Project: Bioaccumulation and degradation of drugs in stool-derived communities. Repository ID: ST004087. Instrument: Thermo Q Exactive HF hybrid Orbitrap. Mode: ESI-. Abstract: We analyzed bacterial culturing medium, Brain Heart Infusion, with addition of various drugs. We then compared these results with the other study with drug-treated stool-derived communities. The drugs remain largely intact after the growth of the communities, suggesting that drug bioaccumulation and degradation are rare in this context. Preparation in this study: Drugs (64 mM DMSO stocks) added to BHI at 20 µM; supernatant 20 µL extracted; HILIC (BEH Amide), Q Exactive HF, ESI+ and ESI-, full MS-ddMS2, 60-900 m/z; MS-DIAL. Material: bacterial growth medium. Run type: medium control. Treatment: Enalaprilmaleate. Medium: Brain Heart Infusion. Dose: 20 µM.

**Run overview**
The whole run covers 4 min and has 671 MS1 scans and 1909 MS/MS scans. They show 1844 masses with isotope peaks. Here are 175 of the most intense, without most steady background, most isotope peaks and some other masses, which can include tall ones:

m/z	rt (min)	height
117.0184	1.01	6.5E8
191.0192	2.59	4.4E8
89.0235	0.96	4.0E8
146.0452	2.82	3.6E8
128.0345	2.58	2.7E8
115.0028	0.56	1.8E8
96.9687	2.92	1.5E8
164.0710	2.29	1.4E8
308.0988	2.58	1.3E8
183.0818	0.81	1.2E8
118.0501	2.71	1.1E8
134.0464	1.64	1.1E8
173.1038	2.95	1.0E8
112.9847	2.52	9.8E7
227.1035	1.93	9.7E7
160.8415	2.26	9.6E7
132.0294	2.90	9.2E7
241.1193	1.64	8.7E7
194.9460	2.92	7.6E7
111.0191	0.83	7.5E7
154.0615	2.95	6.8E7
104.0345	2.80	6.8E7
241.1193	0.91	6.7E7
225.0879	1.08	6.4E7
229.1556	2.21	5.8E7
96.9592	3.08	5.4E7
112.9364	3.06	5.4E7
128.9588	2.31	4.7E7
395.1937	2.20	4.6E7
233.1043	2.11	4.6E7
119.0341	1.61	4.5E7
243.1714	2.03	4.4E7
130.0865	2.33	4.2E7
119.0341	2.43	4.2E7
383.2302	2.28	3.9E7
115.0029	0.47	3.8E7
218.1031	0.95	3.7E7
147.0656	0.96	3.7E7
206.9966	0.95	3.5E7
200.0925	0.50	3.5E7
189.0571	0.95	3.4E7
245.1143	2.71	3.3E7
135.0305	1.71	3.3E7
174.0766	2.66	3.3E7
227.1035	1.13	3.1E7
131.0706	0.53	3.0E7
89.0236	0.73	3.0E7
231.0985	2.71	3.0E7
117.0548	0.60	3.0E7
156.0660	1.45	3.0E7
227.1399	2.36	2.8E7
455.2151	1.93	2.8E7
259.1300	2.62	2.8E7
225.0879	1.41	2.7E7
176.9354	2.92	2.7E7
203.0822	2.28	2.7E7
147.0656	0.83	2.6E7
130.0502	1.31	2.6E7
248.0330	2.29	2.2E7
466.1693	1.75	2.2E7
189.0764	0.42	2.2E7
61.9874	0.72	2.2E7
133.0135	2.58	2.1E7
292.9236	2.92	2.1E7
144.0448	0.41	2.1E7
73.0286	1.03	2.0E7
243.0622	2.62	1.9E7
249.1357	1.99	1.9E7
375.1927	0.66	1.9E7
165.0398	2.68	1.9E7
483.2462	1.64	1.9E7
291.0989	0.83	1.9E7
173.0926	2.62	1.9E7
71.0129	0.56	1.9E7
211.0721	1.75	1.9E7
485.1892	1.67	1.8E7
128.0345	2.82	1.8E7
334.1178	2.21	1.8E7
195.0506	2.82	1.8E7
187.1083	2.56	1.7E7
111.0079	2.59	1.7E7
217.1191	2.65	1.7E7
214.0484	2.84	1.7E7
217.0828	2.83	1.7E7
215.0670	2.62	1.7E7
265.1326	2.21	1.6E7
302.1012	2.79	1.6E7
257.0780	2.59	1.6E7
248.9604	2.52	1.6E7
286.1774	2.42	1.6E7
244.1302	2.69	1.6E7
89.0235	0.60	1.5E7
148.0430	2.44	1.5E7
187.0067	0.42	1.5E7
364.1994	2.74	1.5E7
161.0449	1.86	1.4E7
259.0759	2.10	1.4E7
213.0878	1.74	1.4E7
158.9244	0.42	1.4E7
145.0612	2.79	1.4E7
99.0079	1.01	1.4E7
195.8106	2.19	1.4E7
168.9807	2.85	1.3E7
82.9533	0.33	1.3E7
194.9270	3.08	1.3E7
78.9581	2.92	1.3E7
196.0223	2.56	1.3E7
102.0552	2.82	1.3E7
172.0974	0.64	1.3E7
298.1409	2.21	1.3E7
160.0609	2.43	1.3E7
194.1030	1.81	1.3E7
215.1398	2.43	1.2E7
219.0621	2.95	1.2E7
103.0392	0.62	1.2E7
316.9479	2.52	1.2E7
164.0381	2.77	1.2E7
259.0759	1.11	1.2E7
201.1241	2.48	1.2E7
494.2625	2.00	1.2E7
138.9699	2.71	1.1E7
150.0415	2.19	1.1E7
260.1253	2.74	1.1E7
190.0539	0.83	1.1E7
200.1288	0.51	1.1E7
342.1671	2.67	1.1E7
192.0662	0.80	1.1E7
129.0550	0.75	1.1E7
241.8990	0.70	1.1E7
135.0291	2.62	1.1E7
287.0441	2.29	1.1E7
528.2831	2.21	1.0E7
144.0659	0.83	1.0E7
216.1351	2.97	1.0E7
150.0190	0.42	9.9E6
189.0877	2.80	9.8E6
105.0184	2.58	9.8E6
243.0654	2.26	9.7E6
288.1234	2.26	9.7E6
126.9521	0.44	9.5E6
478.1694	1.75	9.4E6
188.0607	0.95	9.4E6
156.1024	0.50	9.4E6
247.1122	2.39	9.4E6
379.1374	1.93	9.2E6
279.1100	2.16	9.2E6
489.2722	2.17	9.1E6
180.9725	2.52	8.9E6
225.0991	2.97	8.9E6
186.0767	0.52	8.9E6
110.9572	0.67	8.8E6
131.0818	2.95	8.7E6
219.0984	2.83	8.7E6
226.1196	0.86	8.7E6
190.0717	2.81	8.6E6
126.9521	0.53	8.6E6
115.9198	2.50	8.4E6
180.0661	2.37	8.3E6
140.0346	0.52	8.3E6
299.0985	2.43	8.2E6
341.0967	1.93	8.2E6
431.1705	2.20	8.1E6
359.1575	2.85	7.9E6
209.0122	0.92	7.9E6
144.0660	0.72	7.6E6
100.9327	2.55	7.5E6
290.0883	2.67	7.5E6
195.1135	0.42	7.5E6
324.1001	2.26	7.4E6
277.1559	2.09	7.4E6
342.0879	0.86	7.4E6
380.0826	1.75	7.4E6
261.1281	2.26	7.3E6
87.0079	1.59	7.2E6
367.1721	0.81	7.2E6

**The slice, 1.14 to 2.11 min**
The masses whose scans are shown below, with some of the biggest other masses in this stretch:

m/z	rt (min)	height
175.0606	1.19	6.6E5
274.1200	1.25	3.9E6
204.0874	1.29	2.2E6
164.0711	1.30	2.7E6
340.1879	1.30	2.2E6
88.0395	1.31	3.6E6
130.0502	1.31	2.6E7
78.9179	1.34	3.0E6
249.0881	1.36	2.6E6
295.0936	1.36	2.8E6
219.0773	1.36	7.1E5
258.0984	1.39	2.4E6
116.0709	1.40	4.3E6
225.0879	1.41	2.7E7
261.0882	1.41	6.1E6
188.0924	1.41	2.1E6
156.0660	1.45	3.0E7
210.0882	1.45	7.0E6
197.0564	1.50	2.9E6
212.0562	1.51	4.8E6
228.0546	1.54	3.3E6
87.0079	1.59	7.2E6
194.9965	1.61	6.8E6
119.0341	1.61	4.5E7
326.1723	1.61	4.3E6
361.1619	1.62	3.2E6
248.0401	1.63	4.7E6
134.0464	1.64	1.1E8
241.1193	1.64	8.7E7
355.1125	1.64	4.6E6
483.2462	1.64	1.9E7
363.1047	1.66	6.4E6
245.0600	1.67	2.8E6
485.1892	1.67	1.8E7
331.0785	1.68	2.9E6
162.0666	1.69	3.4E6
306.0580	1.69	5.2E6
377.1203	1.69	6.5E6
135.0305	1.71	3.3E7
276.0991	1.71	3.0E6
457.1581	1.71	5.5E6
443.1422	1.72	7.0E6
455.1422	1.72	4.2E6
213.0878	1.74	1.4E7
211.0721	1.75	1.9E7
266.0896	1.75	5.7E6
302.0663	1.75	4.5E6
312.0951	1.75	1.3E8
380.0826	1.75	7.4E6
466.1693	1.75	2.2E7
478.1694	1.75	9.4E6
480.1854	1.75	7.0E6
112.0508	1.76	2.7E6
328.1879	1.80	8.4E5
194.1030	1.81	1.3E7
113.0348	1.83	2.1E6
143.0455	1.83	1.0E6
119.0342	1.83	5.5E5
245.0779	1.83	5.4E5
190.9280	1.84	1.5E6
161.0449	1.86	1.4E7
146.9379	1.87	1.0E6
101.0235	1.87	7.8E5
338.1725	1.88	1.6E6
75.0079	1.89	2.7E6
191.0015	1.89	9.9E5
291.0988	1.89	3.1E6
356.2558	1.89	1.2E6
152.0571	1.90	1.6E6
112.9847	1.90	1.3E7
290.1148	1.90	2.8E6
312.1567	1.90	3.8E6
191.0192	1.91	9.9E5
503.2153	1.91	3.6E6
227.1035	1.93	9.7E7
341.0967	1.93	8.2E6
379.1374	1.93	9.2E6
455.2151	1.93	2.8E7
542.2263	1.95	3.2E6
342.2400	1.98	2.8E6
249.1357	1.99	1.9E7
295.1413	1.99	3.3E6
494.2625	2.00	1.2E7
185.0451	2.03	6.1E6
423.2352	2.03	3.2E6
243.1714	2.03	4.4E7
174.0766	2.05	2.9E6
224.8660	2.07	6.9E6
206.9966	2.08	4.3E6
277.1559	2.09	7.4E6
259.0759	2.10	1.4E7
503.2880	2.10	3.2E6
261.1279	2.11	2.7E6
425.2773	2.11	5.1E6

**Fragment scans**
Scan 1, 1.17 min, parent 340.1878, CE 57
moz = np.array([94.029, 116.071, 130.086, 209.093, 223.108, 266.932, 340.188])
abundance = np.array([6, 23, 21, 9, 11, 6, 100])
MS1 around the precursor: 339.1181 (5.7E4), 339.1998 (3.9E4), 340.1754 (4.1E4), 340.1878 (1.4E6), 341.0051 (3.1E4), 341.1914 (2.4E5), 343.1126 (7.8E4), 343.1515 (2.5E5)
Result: Ion formula C16H26N3O5-; adduct and structure open. Confidence 0.96.
Peak assignments:
94.029 C5H4NO-
116.071 C5H10NO2-
130.086 C6H12NO2-
209.093 C10H13N2O3-
223.108 C11H15N2O3-
340.188 C16H26N3O5- precursor

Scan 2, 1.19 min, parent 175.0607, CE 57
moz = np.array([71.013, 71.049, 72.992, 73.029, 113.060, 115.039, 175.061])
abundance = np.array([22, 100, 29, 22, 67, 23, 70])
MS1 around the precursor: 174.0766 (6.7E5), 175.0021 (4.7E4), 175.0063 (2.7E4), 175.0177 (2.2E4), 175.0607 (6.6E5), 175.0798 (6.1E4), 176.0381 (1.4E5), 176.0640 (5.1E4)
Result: Ion formula C7H11O5-; adduct and structure open. Confidence 1.00.
Peak assignments:
71.013 C3H3O2-
71.049 C4H7O-
72.992 C2HO3-
73.029 C3H5O2-
113.060 C6H9O2- (CH2O3 lost)
115.039 C5H7O3- (C2H4O2 lost)
175.061 C7H11O5- precursor

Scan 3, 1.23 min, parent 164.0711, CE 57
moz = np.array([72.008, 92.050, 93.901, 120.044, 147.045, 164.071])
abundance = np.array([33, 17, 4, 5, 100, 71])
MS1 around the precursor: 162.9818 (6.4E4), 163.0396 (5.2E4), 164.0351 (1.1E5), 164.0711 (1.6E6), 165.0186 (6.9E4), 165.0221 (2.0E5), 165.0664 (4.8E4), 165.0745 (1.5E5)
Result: Ion formula C9H10NO2-; adduct and structure open. Confidence 0.99. Class: Carboxylic acids and derivatives.
Peak assignments:
72.008 C2H2NO2- (C7H8 lost)
92.050 C6H6N- (C3H4O2 lost)
120.044 C7H6NO- (C2H4O lost)
147.045 C9H7O2- (NH3 lost)
164.071 C9H10NO2- precursor

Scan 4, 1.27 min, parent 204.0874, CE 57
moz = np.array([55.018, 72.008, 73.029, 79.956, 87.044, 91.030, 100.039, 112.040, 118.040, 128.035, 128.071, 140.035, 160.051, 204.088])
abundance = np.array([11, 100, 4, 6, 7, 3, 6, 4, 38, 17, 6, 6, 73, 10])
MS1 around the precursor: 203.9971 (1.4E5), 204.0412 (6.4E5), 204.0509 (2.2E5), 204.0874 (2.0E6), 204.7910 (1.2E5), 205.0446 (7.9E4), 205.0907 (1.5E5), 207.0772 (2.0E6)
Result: Ion formula C8H14NO5-; adduct and structure open. Confidence 0.97. Class: Carboxylic acids and derivatives.
Chance of each structure for C8H15NO5 [M-H]-:
COC(=O)C(C)NC(C(=O)O)C(C)O (in silico) (0.10)
CCC(NC(C(=O)O)C(C)O)C(=O)O (0.09)
something else (0.81)
Peak assignments:
55.018 C3H3O-
72.008 C2H2NO2-
87.044 C4H7O2-
100.039 C4H6NO2-
128.035 C5H6NO3- (C3H8O2 lost)
128.071 C6H10NO2- (C2H4O3 lost)
140.035 C6H6NO3-
204.088 C8H14NO5- precursor

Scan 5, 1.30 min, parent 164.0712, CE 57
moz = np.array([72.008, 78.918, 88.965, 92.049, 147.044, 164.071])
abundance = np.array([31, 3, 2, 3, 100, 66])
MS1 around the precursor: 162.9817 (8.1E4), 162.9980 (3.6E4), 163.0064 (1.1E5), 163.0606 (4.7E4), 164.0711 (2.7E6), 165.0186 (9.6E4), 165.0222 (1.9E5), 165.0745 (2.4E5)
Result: Ion formula C9H10NO2-; adduct and structure open. Confidence 1.00. Class: Carboxylic acids and derivatives.
Peak assignments:
72.008 C2H2NO2- (C7H8 lost)
147.044 C9H7O2- (NH3 lost)
164.071 C9H10NO2- precursor

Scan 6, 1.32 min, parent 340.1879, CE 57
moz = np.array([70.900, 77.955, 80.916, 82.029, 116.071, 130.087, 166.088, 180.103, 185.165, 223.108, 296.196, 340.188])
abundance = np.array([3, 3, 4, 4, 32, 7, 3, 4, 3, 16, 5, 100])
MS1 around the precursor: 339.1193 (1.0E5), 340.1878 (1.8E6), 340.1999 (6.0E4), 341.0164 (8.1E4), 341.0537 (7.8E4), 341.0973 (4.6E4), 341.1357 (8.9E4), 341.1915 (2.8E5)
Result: Ion formula C16H26N3O5-; adduct and structure open. Confidence 0.99.
Peak assignments:
82.029 C4H4NO-
116.071 C5H10NO2-
130.087 C6H12NO2-
166.088 C9H12NO2-
180.103 C10H14NO2-
185.165 C10H21N2O-
223.108 C11H15N2O3-
296.196 C15H26N3O3- (CO2 lost)
340.188 C16H26N3O5- precursor

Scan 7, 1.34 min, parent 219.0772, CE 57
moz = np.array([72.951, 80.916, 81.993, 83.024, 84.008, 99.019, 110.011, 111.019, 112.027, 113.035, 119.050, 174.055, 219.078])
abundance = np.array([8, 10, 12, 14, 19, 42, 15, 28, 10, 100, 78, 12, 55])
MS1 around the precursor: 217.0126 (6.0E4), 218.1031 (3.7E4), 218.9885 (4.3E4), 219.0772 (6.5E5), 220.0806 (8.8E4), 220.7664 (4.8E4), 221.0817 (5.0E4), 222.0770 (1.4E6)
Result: Ion formula C11H11N2O3-; adduct and structure open. Confidence 1.00. Class: Carboxylic acids and derivatives. May be an in-source fragment.
Peak assignments:
81.993 C3NO2-
83.024 C3H3N2O-
84.008 C3H2NO2-
99.019 C3H3N2O2-
111.019 C4H3N2O2-
113.035 C4H5N2O2-
119.050 C8H7O-
174.055 C10H8NO2- (CH3NO lost)
219.078 C11H11N2O3- precursor

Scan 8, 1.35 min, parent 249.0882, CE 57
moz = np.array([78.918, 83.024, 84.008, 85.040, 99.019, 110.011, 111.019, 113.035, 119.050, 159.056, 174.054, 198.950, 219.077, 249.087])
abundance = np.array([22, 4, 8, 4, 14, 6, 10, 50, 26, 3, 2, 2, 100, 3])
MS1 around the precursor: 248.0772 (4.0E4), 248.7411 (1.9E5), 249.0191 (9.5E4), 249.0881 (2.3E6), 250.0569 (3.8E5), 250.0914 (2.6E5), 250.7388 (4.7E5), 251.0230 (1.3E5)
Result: Ion formula C12H13N2O4-; adduct and structure open. Confidence 0.99. Class: Carboxylic acids and derivatives.
Peak assignments:
84.008 C3H2NO2-
85.040 C3H5N2O-
99.019 C3H3N2O2-
111.019 C4H3N2O2-
113.035 C4H5N2O2-
119.050 C8H7O-
219.077 C11H11N2O3- (CH2O lost)
249.087 C12H13N2O4- precursor

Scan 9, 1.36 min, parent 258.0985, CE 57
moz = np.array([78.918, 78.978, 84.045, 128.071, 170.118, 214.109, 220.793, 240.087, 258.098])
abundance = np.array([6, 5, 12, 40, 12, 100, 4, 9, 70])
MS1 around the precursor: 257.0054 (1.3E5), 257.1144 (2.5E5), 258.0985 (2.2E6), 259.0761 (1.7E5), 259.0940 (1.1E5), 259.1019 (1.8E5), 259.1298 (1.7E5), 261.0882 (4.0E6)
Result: Tentative composition C11H16NO6-. Confidence 0.52.
Chance of each structure for C11H17NO6 [M-H]-:
2-(oxane-2-carbonylamino)pentanedioic acid, O=C(O)CCC(NC(=O)C1CCCCO1)C(=O)O (0.05)
O=C(O)CCC(C(=O)O)N1CCCCC1C(=O)O (in silico) (0.04)
2-[(2-methyloxolane-2-carbonyl)amino]pentanedioic acid, CC1(C(=O)NC(CCC(=O)O)C(=O)O)CCCO1 (0.04)
something else (0.87)
Peak assignments:
84.045 C4H6NO-
128.071 C6H10NO2-
170.118 C9H16NO2- (C2O4 lost)
214.109 C10H16NO4- (CO2 lost)
240.087 C11H14NO5- (H2O lost)
258.098 C11H16NO6- precursor

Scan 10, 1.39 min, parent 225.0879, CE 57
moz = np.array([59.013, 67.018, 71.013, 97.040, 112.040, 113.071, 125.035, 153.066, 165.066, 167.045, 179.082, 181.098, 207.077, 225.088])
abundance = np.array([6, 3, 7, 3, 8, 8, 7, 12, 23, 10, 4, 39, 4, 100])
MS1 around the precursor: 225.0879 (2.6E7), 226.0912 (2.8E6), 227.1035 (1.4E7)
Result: Ion formula C10H13N2O4-; adduct and structure open. Confidence 1.00. Class: Carboxylic acids and derivatives.
Peak assignments:
59.013 C2H3O2-
67.018 C4H3O-
71.013 C3H3O2-
97.040 C4H5N2O-
112.040 C5H6NO2-
113.071 C5H9N2O-
125.035 C5H5N2O2-
153.066 C7H9N2O2- (C3H4O2 lost)
165.066 C8H9N2O2- (C2H4O2 lost)
167.045 C7H7N2O3- (C3H6O lost)
179.082 C9H11N2O2- (CH2O2 lost)
181.098 C9H13N2O2- (CO2 lost)
207.077 C10H11N2O3- (H2O lost)
225.088 C10H13N2O4- precursor

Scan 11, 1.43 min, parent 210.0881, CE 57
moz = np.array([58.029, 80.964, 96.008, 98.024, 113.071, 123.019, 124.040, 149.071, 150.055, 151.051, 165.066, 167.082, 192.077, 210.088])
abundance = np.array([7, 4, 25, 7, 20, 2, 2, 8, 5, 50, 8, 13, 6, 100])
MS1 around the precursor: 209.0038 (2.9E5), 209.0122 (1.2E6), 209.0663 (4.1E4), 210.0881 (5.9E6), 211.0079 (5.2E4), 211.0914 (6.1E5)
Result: Ion formula C9H12N3O3-; adduct and structure open. Confidence 0.93. Class: Carboxylic acids and derivatives.
Peak assignments:
58.029 C2H4NO-
96.008 C4H2NO2-
98.024 C4H4NO2-
113.071 C5H9N2O- (C4H3NO2 lost)
123.019 C5H3N2O2- (C4H9NO lost)
149.071 C8H9N2O- (CH3NO2 lost)
150.055 C8H8NO2- (CH4N2O lost)
151.051 C7H7N2O2- (C2H5NO lost)
165.066 C8H9N2O2- (CH3NO lost)
167.082 C8H11N2O2- (HNCO lost)
192.077 C9H10N3O2- (H2O lost)
210.088 C9H12N3O3- precursor

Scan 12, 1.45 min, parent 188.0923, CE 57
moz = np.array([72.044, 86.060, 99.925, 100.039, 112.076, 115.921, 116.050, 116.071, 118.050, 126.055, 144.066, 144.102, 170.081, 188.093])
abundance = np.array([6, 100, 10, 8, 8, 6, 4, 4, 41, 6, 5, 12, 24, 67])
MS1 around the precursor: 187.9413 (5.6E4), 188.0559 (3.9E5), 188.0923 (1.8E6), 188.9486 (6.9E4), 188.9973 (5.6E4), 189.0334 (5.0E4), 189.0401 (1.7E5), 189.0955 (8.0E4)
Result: Likely formula C8H15NO4 ([M-H]-, ion C8H14NO4-). Confidence 0.99.
Chance of each structure for C8H15NO4 [M-H]-:
2 -(Butylamido)-4-hydroxybutanoic acid, CCCC(=O)NC(CCO)C(=O)O (0.20)
4-hydroxy-2-(2-methylpropanoylamino)butanoic acid, CC(C)C(=O)NC(CCO)C(=O)O (in silico) (0.03)
something else (0.77)
Peak assignments:
72.044 C3H6NO-
86.060 C4H8NO-
100.039 C4H6NO2- (C4H8O2 lost)
112.076 C6H10NO- (C2H4O3 lost)
118.050 C4H8NO3- (C4H6O lost)
126.055 C6H8NO2- (C2H6O2 lost)
144.066 C6H10NO3- (C2H4O lost)
144.102 C7H14NO2- (CO2 lost)
170.081 C8H12NO3- (H2O lost)
188.093 C8H14NO4- precursor

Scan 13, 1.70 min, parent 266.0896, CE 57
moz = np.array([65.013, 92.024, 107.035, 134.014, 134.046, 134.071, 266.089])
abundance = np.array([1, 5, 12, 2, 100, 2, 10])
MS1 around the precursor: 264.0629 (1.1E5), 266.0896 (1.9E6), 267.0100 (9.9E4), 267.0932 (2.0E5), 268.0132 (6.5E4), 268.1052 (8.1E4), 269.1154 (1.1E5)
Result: Likely Adenosine, Nc1ncnc2c1ncn2C1OC(CO)C(O)C1O (C10H13N5O4, [M-H]-). Confidence 0.78.
Chance of each structure for C10H13N5O4 [M-H]-:
Adenosine, Nc1ncnc2c1ncn2C1OC(CO)C(O)C1O (0.78)
something else (0.22)
Peak assignments:
92.024 C4H2N3-
134.046 C5H4N5- deprotonated adenine
266.089 C10H12N5O4- precursor

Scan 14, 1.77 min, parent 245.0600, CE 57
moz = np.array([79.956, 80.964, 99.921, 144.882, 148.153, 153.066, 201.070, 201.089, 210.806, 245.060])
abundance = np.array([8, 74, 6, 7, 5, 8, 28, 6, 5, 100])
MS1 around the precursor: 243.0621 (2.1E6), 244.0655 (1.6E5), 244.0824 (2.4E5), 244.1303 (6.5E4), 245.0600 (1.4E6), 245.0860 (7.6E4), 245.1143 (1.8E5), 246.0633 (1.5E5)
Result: Precursor loses CO2 to 201.070. Ranked ion formulas (unconfirmed): C9H13N2O4S- 0.59. The first would be C9H14N2O4S as [M-H]-. Under C9H13N2O4S-: peaks explained: 201.070 C8H13N2O2S-, 153.066 C7H9N2O2-, 80.964 HO3S-. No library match.

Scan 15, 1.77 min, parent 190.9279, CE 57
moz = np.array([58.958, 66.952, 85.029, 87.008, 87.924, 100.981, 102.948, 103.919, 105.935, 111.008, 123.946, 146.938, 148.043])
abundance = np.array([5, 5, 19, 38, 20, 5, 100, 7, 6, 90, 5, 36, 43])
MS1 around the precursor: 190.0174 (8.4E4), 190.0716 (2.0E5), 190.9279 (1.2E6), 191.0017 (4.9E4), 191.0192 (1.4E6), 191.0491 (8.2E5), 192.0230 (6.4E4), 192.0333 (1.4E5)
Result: Reads as inorganic or metal-containing ion. Confidence 0.80. The spectrum may be mixed.

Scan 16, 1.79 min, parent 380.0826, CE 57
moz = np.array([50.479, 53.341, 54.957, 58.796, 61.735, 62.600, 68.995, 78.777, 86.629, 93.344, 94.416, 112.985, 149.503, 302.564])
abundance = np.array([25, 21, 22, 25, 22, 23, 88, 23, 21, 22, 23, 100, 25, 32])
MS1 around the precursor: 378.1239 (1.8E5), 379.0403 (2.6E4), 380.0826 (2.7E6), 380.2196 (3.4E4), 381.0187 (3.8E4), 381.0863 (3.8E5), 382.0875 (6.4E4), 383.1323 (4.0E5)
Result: Elutes with scan 13, and together they fit one molecule, C10H13N5O4, as [M-H]- there and [M+CF3COO]- here. The ion is then C12H13F3N5O6-.

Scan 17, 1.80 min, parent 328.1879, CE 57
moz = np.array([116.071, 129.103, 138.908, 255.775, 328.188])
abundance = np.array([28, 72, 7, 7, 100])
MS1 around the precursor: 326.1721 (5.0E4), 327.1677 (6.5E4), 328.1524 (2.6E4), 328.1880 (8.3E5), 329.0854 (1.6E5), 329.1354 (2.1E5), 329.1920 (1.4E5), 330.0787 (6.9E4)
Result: Ion formula C15H26N3O5-; adduct and structure open. A better scan would help confirm this. Confidence 0.92.
Peak assignments:
116.071 C5H10NO2-
129.103 C6H13N2O-
328.188 C15H26N3O5- precursor

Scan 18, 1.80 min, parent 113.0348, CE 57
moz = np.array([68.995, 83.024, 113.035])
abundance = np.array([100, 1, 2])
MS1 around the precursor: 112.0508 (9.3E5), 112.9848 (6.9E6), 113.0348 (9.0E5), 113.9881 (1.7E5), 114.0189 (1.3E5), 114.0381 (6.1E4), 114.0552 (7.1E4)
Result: Ion formula C4H5N2O2-; adduct and structure open. May be an in-source fragment. Some main peaks are unassigned, so the spectrum may be mixed. The spectrum may be mixed.

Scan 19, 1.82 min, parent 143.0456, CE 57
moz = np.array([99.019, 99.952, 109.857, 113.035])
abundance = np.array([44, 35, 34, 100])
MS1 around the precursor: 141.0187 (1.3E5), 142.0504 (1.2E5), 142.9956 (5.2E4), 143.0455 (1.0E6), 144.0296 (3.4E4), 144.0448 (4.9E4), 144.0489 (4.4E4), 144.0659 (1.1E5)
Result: Likely formula C5H8N2O3 ([M-H]-, ion C5H7N2O3-). Confidence 0.70.
Chance of each structure for C5H8N2O3 [M-H]-:
3-(hydroxymethyl)piperazine-2,5-dione, O=C1CNC(=O)C(CO)N1 (0.31)
5-(hydroxymethyl)-1-methylimidazolidine-2,4-dione, CN1C(=O)NC(=O)C1CO (0.04)
5-(hydroxymethyl)-3-methylimidazolidine-2,4-dione, CN1C(=O)NC(CO)C1=O (0.03)
something else (0.62)
Peak assignments:
99.019 C3H3N2O2- (C2H4O lost)
113.035 C4H5N2O2- (CH2O lost)

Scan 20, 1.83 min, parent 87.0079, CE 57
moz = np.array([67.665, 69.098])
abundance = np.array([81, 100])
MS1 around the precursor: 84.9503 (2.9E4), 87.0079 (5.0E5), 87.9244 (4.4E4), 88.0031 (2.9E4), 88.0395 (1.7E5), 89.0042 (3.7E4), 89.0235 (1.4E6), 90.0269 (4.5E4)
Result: Ion formula C3H3O3-; adduct and structure open. May be an in-source fragment. Some main peaks are unassigned, so the spectrum may be mixed.

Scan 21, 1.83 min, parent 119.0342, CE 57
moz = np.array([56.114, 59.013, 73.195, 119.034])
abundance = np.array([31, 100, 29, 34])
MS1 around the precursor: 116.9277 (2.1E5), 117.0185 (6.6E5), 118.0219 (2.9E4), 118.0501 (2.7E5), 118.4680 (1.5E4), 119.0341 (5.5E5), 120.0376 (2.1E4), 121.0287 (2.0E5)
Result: Ion formula C4H7O4-; adduct and structure open. A better scan would help confirm this. Confidence 0.95.
Peak assignments:
59.013 C2H3O2- (C2H4O2 lost)
119.034 C4H7O4- precursor

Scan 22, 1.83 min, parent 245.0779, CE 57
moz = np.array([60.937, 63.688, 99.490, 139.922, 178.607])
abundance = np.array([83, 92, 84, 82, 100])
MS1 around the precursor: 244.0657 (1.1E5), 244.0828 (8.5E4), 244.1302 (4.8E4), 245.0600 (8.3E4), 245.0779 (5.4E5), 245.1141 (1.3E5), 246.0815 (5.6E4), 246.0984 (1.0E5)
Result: Ion formula C9H13N2O6-; adduct and structure open. A better scan would help confirm this. Some main peaks are unassigned, so the spectrum may be mixed.

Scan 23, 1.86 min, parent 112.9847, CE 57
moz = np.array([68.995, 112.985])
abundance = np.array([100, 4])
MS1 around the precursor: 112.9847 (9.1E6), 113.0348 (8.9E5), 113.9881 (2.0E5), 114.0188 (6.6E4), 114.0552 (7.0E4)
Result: Likely Trifluoroacetic acid, O=C(O)C(F)(F)F (C2HF3O2, [M-H]-). Confidence 0.77. Class: Carboxylic acids and derivatives. A better scan would help confirm this.
Chance of each structure for C2HF3O2 [M-H]-:
Trifluoroacetic acid, O=C(O)C(F)(F)F (0.77)
something else (0.23)
Peak assignments:
68.995 CF3- (CO2 lost)
112.985 C2F3O2- precursor

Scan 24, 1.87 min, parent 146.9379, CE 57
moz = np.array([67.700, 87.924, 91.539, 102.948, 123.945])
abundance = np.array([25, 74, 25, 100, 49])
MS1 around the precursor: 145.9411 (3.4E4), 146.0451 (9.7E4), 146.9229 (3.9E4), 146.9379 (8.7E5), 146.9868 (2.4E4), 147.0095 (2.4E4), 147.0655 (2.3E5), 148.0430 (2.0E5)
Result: Likely iron adduct ion: FeC2H3O4-. Confidence 0.96.

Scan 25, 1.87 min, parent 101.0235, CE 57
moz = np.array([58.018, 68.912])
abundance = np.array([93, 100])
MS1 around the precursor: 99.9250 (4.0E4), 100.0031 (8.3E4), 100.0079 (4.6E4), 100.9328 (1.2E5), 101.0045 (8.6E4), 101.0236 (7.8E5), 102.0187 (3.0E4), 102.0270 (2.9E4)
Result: Tentative composition C4H5O3-. A better scan would help confirm this.

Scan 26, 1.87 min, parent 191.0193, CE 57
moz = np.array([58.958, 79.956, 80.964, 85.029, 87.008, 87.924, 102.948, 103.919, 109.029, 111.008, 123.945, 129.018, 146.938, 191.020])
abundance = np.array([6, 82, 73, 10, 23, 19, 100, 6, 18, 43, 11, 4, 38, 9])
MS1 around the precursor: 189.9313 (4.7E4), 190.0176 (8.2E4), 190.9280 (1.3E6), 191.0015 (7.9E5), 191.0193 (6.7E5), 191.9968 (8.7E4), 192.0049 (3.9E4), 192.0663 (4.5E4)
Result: Ion formula C6H7O7-; adduct and structure open. Some main peaks are unassigned, so the spectrum may be mixed. The spectrum may be mixed.

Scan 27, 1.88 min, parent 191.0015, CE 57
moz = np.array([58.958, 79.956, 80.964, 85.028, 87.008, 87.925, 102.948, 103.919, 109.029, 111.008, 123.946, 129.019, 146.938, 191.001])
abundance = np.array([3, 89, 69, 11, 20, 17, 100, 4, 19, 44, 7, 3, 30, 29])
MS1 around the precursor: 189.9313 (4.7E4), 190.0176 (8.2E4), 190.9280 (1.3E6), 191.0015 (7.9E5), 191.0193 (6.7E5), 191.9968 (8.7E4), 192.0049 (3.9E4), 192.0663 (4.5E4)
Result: Tentative composition C6H7O5S-. Confidence 0.80. The spectrum may be mixed.
Peak assignments:
80.964 HO3S-
85.028 C4H5O2-
87.008 C3H3O3-
109.029 C6H5O2- (H2O3S lost)
111.008 C5H3O3- (CH4O2S lost)
191.001 C6H7O5S- precursor

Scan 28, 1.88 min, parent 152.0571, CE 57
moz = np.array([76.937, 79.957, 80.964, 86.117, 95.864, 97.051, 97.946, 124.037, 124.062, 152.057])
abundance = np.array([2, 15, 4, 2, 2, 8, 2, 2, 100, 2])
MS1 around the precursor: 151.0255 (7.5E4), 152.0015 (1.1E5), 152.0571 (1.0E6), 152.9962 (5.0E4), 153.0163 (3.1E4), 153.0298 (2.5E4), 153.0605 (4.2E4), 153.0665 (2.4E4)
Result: Tentative composition C5H6N5O-. Confidence 0.60.

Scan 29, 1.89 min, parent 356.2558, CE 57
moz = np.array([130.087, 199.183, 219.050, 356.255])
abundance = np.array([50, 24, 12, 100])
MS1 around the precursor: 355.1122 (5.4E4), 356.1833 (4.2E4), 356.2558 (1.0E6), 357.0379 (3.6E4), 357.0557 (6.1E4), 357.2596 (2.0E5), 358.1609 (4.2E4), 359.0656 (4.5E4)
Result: Tentative composition C18H34N3O4-. Confidence 0.79.
Chance of each structure for C18H35N3O4 [M-H]-:
Leu-leu-leu, CC(C)CC(N)C(=O)NC(CC(C)C)C(=O)NC(CC(C)C)C(=O)O (0.13)
Ile-Ile-Ile, CCC(C)C(N)C(=O)NC(C(=O)NC(C(=O)O)C(C)CC)C(C)CC (0.08)
Ile-Ile-Leu, CCC(C)C(N)C(=O)NC(C(=O)NC(CC(C)C)C(=O)O)C(C)CC (0.05)
Leu-Ile-Ile, CCC(C)C(NC(=O)C(NC(=O)C(N)CC(C)C)C(C)CC)C(=O)O (0.04)
Ile-Leu-Leu, CCC(C)C(N)C(=O)NC(CC(C)C)C(=O)NC(CC(C)C)C(=O)O (0.04)
something else (0.66)
Peak assignments:
130.087 C6H12NO2-
356.255 C18H34N3O4- precursor

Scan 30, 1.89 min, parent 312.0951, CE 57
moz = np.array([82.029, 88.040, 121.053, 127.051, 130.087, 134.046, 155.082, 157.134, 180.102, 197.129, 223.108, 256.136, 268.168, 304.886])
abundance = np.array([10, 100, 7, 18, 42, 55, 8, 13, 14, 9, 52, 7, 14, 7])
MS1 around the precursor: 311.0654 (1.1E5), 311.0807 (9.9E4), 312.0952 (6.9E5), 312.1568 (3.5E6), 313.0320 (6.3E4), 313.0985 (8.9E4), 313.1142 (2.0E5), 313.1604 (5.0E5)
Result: Comes out with scan 13, and together they fit one molecule, C10H13N5O4, as [M-H]- there and [M+HCOO]- here. That would make the ion C11H14N5O6-.
Peak assignments:
82.029 C4H4NO-
88.040 C3H6NO2-
127.051 C5H7N2O2-
155.082 C7H11N2O2-

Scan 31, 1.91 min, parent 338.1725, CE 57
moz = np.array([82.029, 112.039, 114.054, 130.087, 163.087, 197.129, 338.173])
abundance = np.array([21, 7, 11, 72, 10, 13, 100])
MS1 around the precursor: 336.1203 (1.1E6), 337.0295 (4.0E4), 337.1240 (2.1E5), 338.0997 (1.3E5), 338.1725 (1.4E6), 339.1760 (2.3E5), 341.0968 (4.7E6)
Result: Likely formula C16H25N3O5 ([M-H]-, ion C16H24N3O5-). Confidence 0.89.
Chance of each structure for C16H25N3O5 [M-H]-:
CCC(C)C(NC(=O)C1CCCN1C(=O)C1CCC(=O)N1)C(=O)O (in silico) (0.08)
CC(C)CC(NC(=O)C1CCCN1C(=O)C1CCC(=O)N1)C(=O)O (in silico) (0.04)
something else (0.88)
Peak assignments:
82.029 C4H4NO-
112.039 C5H6NO2-
114.054 C5H8NO2-
130.087 C6H12NO2-
163.087 C9H11N2O-
197.129 C10H17N2O2-
338.173 C16H24N3O5- precursor

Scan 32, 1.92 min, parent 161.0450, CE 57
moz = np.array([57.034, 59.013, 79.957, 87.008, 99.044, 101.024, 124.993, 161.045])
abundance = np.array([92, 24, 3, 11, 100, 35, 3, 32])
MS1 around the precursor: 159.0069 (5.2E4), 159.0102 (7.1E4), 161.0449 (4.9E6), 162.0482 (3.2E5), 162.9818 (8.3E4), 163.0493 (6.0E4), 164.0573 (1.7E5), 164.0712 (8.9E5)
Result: Ion formula C6H9O5-; adduct and structure open. Confidence 1.00. Class: Fatty Acyls.
Peak assignments:
57.034 C3H5O-
59.013 C2H3O2-
87.008 C3H3O3- (C3H6O2 lost)
99.044 C5H7O2- (CH2O3 lost)
101.024 C4H5O3- (C2H4O2 lost)
161.045 C6H9O5- precursor

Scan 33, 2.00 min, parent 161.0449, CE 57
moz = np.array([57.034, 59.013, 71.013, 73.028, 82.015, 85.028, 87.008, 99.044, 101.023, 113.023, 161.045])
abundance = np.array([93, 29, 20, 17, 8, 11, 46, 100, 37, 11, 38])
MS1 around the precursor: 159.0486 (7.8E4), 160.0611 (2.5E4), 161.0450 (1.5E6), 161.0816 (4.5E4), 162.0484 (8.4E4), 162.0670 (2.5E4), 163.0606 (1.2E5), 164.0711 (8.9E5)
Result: Formula C6H10O5, ion [M-H]-. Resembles Meglutol (CC(O)(CC(=O)O)CC(=O)O) but not peak for peak; possibly an isomer. (Fatty Acyls).
Peak assignments:
57.034 C3H5O-
59.013 C2H3O2-
73.028 C3H5O2- (C3H4O3 lost)
99.044 C5H7O2- (CH2O3 lost)
101.023 C4H5O3- (C2H4O2 lost)
161.045 C6H9O5- precursor

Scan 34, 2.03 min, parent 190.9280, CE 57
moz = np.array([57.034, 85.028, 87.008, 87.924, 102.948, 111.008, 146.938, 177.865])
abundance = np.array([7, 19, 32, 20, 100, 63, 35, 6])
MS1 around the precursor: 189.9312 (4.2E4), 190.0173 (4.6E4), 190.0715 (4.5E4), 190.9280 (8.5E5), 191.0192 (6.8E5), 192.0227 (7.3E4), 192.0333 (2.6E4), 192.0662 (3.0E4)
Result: Reads as inorganic or metal-containing ion. Confidence 0.80.

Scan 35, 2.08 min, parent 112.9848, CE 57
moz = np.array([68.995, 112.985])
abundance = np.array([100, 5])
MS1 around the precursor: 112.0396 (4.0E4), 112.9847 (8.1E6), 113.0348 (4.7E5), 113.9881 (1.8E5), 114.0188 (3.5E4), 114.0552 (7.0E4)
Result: Likely Trifluoroacetic acid, O=C(O)C(F)(F)F (C2HF3O2, [M-H]-). Confidence 0.77. Class: Carboxylic acids and derivatives. A better scan would help confirm this.
Chance of each structure for C2HF3O2 [M-H]-:
Trifluoroacetic acid, O=C(O)C(F)(F)F (0.77)
something else (0.23)
Peak assignments:
68.995 CF3- (CO2 lost)
112.985 C2F3O2- precursor

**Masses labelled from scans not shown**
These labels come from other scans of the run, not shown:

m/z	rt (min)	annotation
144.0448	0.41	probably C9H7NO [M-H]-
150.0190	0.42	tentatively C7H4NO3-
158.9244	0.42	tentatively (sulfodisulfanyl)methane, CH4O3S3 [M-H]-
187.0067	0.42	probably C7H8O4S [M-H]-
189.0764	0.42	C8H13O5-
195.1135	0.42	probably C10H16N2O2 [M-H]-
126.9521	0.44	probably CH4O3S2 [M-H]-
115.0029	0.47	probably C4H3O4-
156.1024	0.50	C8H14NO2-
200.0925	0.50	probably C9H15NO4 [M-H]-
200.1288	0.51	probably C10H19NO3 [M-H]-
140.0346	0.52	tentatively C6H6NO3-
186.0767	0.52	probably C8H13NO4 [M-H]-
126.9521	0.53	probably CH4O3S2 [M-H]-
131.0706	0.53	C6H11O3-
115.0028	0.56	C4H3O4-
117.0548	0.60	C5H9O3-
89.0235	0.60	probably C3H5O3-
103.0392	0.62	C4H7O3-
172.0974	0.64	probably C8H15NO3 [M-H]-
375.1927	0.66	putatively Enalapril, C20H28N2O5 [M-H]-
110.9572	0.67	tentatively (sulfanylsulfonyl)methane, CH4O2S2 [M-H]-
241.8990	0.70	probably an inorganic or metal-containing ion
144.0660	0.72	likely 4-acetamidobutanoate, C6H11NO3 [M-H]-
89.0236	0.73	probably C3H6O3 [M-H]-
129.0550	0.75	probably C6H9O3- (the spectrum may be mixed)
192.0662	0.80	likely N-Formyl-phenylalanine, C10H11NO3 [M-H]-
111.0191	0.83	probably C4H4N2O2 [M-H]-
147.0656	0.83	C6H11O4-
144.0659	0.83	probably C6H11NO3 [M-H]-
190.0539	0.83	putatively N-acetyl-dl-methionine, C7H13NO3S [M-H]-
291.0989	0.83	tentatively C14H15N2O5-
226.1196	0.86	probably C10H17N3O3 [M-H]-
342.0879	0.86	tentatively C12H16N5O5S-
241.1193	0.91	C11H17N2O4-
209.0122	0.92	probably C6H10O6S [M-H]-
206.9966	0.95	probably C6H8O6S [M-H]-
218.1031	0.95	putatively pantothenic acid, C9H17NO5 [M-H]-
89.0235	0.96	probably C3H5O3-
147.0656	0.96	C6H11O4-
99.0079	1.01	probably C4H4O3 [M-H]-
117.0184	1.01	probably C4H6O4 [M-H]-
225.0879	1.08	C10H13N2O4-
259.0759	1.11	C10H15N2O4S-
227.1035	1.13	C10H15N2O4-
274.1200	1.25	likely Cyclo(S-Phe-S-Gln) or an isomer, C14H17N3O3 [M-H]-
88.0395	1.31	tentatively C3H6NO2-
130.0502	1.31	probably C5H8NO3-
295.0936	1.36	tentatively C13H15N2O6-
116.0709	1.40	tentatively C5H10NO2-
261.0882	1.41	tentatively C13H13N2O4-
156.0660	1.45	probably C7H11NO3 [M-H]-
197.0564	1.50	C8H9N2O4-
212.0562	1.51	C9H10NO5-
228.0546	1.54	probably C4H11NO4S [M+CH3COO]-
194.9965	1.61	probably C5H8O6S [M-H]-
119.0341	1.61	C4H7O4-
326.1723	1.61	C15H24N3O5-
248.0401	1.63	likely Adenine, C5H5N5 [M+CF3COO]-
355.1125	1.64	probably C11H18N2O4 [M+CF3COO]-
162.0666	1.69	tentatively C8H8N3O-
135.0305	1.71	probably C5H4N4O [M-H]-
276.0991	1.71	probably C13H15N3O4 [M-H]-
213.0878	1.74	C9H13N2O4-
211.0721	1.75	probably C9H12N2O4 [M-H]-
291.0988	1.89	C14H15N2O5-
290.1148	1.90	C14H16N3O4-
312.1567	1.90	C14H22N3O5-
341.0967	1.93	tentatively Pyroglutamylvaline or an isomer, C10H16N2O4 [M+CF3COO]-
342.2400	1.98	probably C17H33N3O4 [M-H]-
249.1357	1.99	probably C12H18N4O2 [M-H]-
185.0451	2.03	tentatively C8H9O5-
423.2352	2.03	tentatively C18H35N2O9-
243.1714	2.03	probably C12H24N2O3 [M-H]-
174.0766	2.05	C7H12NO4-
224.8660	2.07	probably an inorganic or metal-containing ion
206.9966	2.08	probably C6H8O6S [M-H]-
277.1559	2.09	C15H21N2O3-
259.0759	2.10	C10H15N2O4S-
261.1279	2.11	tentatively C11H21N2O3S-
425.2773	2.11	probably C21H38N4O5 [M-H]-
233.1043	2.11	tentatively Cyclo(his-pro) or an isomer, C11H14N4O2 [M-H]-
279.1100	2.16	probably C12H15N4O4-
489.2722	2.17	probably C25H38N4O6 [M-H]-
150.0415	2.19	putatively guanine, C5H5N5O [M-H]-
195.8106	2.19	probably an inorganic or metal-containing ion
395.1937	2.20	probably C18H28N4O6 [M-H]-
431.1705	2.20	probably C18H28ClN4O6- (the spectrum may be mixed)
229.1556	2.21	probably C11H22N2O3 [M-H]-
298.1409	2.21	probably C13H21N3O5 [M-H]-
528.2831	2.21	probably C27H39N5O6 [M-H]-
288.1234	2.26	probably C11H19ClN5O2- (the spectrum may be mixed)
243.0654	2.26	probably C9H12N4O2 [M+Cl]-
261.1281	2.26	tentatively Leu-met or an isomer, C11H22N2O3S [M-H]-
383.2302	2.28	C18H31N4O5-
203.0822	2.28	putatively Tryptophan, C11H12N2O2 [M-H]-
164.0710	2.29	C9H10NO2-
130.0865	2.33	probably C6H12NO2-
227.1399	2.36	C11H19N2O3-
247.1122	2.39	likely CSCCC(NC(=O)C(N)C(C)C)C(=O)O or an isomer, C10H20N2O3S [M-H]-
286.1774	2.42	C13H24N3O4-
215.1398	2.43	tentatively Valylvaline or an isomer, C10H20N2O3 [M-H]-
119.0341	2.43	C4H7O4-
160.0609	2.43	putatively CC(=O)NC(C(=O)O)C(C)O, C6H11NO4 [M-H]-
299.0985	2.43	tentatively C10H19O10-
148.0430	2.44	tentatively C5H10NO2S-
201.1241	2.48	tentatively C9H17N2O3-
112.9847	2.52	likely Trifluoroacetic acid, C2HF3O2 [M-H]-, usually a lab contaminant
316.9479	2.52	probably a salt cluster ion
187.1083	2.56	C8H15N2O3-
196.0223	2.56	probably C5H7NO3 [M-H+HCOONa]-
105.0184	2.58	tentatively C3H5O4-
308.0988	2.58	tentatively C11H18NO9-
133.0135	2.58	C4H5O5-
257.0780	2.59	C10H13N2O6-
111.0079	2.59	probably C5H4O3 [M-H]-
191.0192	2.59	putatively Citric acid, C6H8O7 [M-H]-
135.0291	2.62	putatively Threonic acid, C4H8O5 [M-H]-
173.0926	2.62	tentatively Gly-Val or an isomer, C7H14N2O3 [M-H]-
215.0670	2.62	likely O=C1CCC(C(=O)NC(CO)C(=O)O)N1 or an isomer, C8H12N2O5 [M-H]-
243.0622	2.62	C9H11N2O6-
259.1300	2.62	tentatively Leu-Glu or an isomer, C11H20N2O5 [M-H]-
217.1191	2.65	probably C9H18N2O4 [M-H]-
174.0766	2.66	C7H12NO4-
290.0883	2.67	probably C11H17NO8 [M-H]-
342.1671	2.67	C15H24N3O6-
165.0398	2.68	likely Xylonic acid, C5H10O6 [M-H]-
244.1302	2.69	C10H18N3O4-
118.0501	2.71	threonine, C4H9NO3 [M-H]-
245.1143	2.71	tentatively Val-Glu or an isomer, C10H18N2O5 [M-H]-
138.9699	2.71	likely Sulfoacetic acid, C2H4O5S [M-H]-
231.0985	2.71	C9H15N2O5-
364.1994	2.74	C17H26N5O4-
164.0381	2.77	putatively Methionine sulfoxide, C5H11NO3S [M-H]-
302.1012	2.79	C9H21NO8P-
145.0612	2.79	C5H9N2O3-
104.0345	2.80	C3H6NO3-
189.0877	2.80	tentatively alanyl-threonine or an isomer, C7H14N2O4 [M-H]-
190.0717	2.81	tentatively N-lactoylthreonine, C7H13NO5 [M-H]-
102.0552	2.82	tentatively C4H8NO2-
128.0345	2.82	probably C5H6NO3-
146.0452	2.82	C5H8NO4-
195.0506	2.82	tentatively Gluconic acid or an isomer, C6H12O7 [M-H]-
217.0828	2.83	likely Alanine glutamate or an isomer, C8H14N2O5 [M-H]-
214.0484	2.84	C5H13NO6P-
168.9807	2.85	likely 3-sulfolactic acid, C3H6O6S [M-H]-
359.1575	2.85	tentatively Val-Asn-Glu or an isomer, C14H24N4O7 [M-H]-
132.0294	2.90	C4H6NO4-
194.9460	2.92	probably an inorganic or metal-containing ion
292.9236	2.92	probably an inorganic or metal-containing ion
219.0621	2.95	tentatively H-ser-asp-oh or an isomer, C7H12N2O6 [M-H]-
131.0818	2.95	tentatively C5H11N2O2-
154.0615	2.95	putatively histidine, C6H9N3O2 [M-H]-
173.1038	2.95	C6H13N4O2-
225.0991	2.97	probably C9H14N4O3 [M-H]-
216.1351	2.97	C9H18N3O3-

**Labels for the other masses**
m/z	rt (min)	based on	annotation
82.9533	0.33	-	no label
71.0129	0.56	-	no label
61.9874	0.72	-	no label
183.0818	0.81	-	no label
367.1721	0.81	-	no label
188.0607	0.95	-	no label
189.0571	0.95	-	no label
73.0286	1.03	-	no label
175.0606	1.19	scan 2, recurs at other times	C7H11O5- (perhaps background, or a peak's tail)
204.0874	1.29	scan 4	C8H14NO5-
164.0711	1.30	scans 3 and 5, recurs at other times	C9H10NO2- (perhaps background, or a peak's tail)
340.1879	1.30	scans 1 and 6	C16H26N3O5-
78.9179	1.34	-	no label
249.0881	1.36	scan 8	C12H13N2O4-
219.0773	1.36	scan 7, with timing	C11H11N2O3-, probably an in-source fragment of the molecule that gives 249.0881 (C12H13N2O4-)
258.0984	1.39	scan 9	tentatively C11H16NO6-
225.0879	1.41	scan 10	C10H13N2O4-
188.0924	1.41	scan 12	probably C8H15NO4 [M-H]-
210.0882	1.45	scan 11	C9H12N3O3-
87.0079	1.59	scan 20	probably C3H3O3- (the spectrum may be mixed)
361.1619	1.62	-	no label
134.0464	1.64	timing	probably [M-H]- of the molecule that gives 248.0401 (likely Adenine)
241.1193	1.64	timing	probably [M-H]- of the molecule that gives 355.1125 (C11H18N2O4)
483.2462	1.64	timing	probably [2M-H]- of the molecule that gives 355.1125 (C11H18N2O4)
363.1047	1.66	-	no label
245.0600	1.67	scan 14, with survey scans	probably an isotope peak of 243.0622
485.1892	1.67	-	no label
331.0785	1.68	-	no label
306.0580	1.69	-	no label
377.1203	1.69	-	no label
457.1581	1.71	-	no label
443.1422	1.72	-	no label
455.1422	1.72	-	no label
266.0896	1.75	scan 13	likely Adenosine, C10H13N5O4 [M-H]-
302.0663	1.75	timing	probably [M+Cl]- of the molecule that gives 266.0896 (likely Adenosine)
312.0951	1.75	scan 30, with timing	probably [M+HCOO]- of the molecule that gives 266.0896 (likely Adenosine)
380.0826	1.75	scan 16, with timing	probably [M+CF3COO]- of the molecule that gives 266.0896 (likely Adenosine)
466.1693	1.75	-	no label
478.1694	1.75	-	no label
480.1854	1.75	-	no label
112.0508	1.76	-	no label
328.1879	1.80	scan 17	probably C15H26N3O5-
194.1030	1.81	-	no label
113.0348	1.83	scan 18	probably C4H5N2O2- (the spectrum may be mixed)
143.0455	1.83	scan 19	probably C5H8N2O3 [M-H]-
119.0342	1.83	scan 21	probably C4H7O4-
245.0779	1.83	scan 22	probably C9H13N2O6- (the spectrum may be mixed)
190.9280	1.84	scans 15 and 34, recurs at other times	probably an inorganic or metal-containing ion (perhaps background, or a peak's tail)
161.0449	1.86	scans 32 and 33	tentatively Meglutol or an isomer, C6H10O5 [M-H]-
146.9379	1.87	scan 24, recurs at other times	probably an iron adduct ion (perhaps background, or a peak's tail)
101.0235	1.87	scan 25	tentatively C4H5O3-
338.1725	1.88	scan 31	probably C16H25N3O5 [M-H]-
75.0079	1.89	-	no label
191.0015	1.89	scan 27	tentatively C6H7O5S- (the spectrum may be mixed)
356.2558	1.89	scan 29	tentatively C18H34N3O4-
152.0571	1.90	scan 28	tentatively C5H6N5O-
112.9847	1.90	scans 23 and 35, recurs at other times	likely Trifluoroacetic acid, C2HF3O2 [M-H]-, usually a lab contaminant (perhaps background, or a peak's tail)
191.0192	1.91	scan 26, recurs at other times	probably C6H7O7- (the spectrum may be mixed) (perhaps background, or a peak's tail)
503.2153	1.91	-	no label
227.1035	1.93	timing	probably [M-H]- of the molecule that gives 341.0967 (tentatively Pyroglutamylvaline or an isomer)
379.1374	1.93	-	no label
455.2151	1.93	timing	probably [2M-H]- of the molecule that gives 341.0967 (tentatively Pyroglutamylvaline or an isomer)
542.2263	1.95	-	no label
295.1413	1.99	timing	probably [M+HCOO]- of the molecule that gives 249.1357 (C12H18N4O2)
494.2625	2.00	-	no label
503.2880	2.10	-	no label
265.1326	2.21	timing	probably [M+Cl]- of the molecule that gives 229.1556 (C11H22N2O3)
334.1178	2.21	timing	probably [M+Cl]- of the molecule that gives 298.1409 (C13H21N3O5)
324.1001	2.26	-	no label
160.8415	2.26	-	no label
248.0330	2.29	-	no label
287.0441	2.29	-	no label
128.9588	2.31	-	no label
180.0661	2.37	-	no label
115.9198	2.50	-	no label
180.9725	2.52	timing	probably [M-H+HCOONa]- of the molecule that gives 112.9847 (likely Trifluoroacetic acid), usually a lab contaminant
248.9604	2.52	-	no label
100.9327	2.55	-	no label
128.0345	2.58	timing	probably [M-H]- of the molecule that gives 196.0223 (C5H7NO3)
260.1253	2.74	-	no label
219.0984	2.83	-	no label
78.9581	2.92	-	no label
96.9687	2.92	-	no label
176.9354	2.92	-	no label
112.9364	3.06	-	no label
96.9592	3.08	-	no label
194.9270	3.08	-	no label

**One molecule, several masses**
- At 1.63 min, 2 masses probably come from one molecule, likely Adenine (C5H5N5): 248.0401 [M+CF3COO]- and 134.0464 [M-H]-.
- At 1.64 min, 3 masses probably come from one molecule, C11H18N2O4: 355.1125 [M+CF3COO]-, 241.1193 [M-H]- and 483.2462 [2M-H]-.
- At 1.75 min, 4 masses probably come from one molecule, likely Adenosine (C10H13N5O4): 266.0896 [M-H]-, 312.0951 [M+HCOO]-, 302.0663 [M+Cl]- and 380.0826 [M+CF3COO]-.
- At 1.93 min, 3 masses probably come from one molecule, tentatively Pyroglutamylvaline or an isomer (C10H16N2O4): 341.0967 [M+CF3COO]-, 227.1035 [M-H]- and 455.2151 [2M-H]-.
- At 1.99 min, 2 masses probably come from one molecule, C12H18N4O2: 249.1357 [M-H]- and 295.1413 [M+HCOO]-.
- At 2.21 min, 2 masses probably come from one molecule, C11H22N2O3: 229.1556 [M-H]- and 265.1326 [M+Cl]-.
- At 2.21 min, 2 masses probably come from one molecule, C13H21N3O5: 298.1409 [M-H]- and 334.1178 [M+Cl]-.
- At 2.52 min, 2 masses probably come from one molecule, likely Trifluoroacetic acid (C2HF3O2), usually a lab contaminant: 112.9847 [M-H]- and 180.9725 [M-H+HCOONa]-.
- At 2.56 min, 2 masses probably come from one molecule, C5H7NO3: 196.0223 [M-H+HCOONa]- and 128.0345 [M-H]-.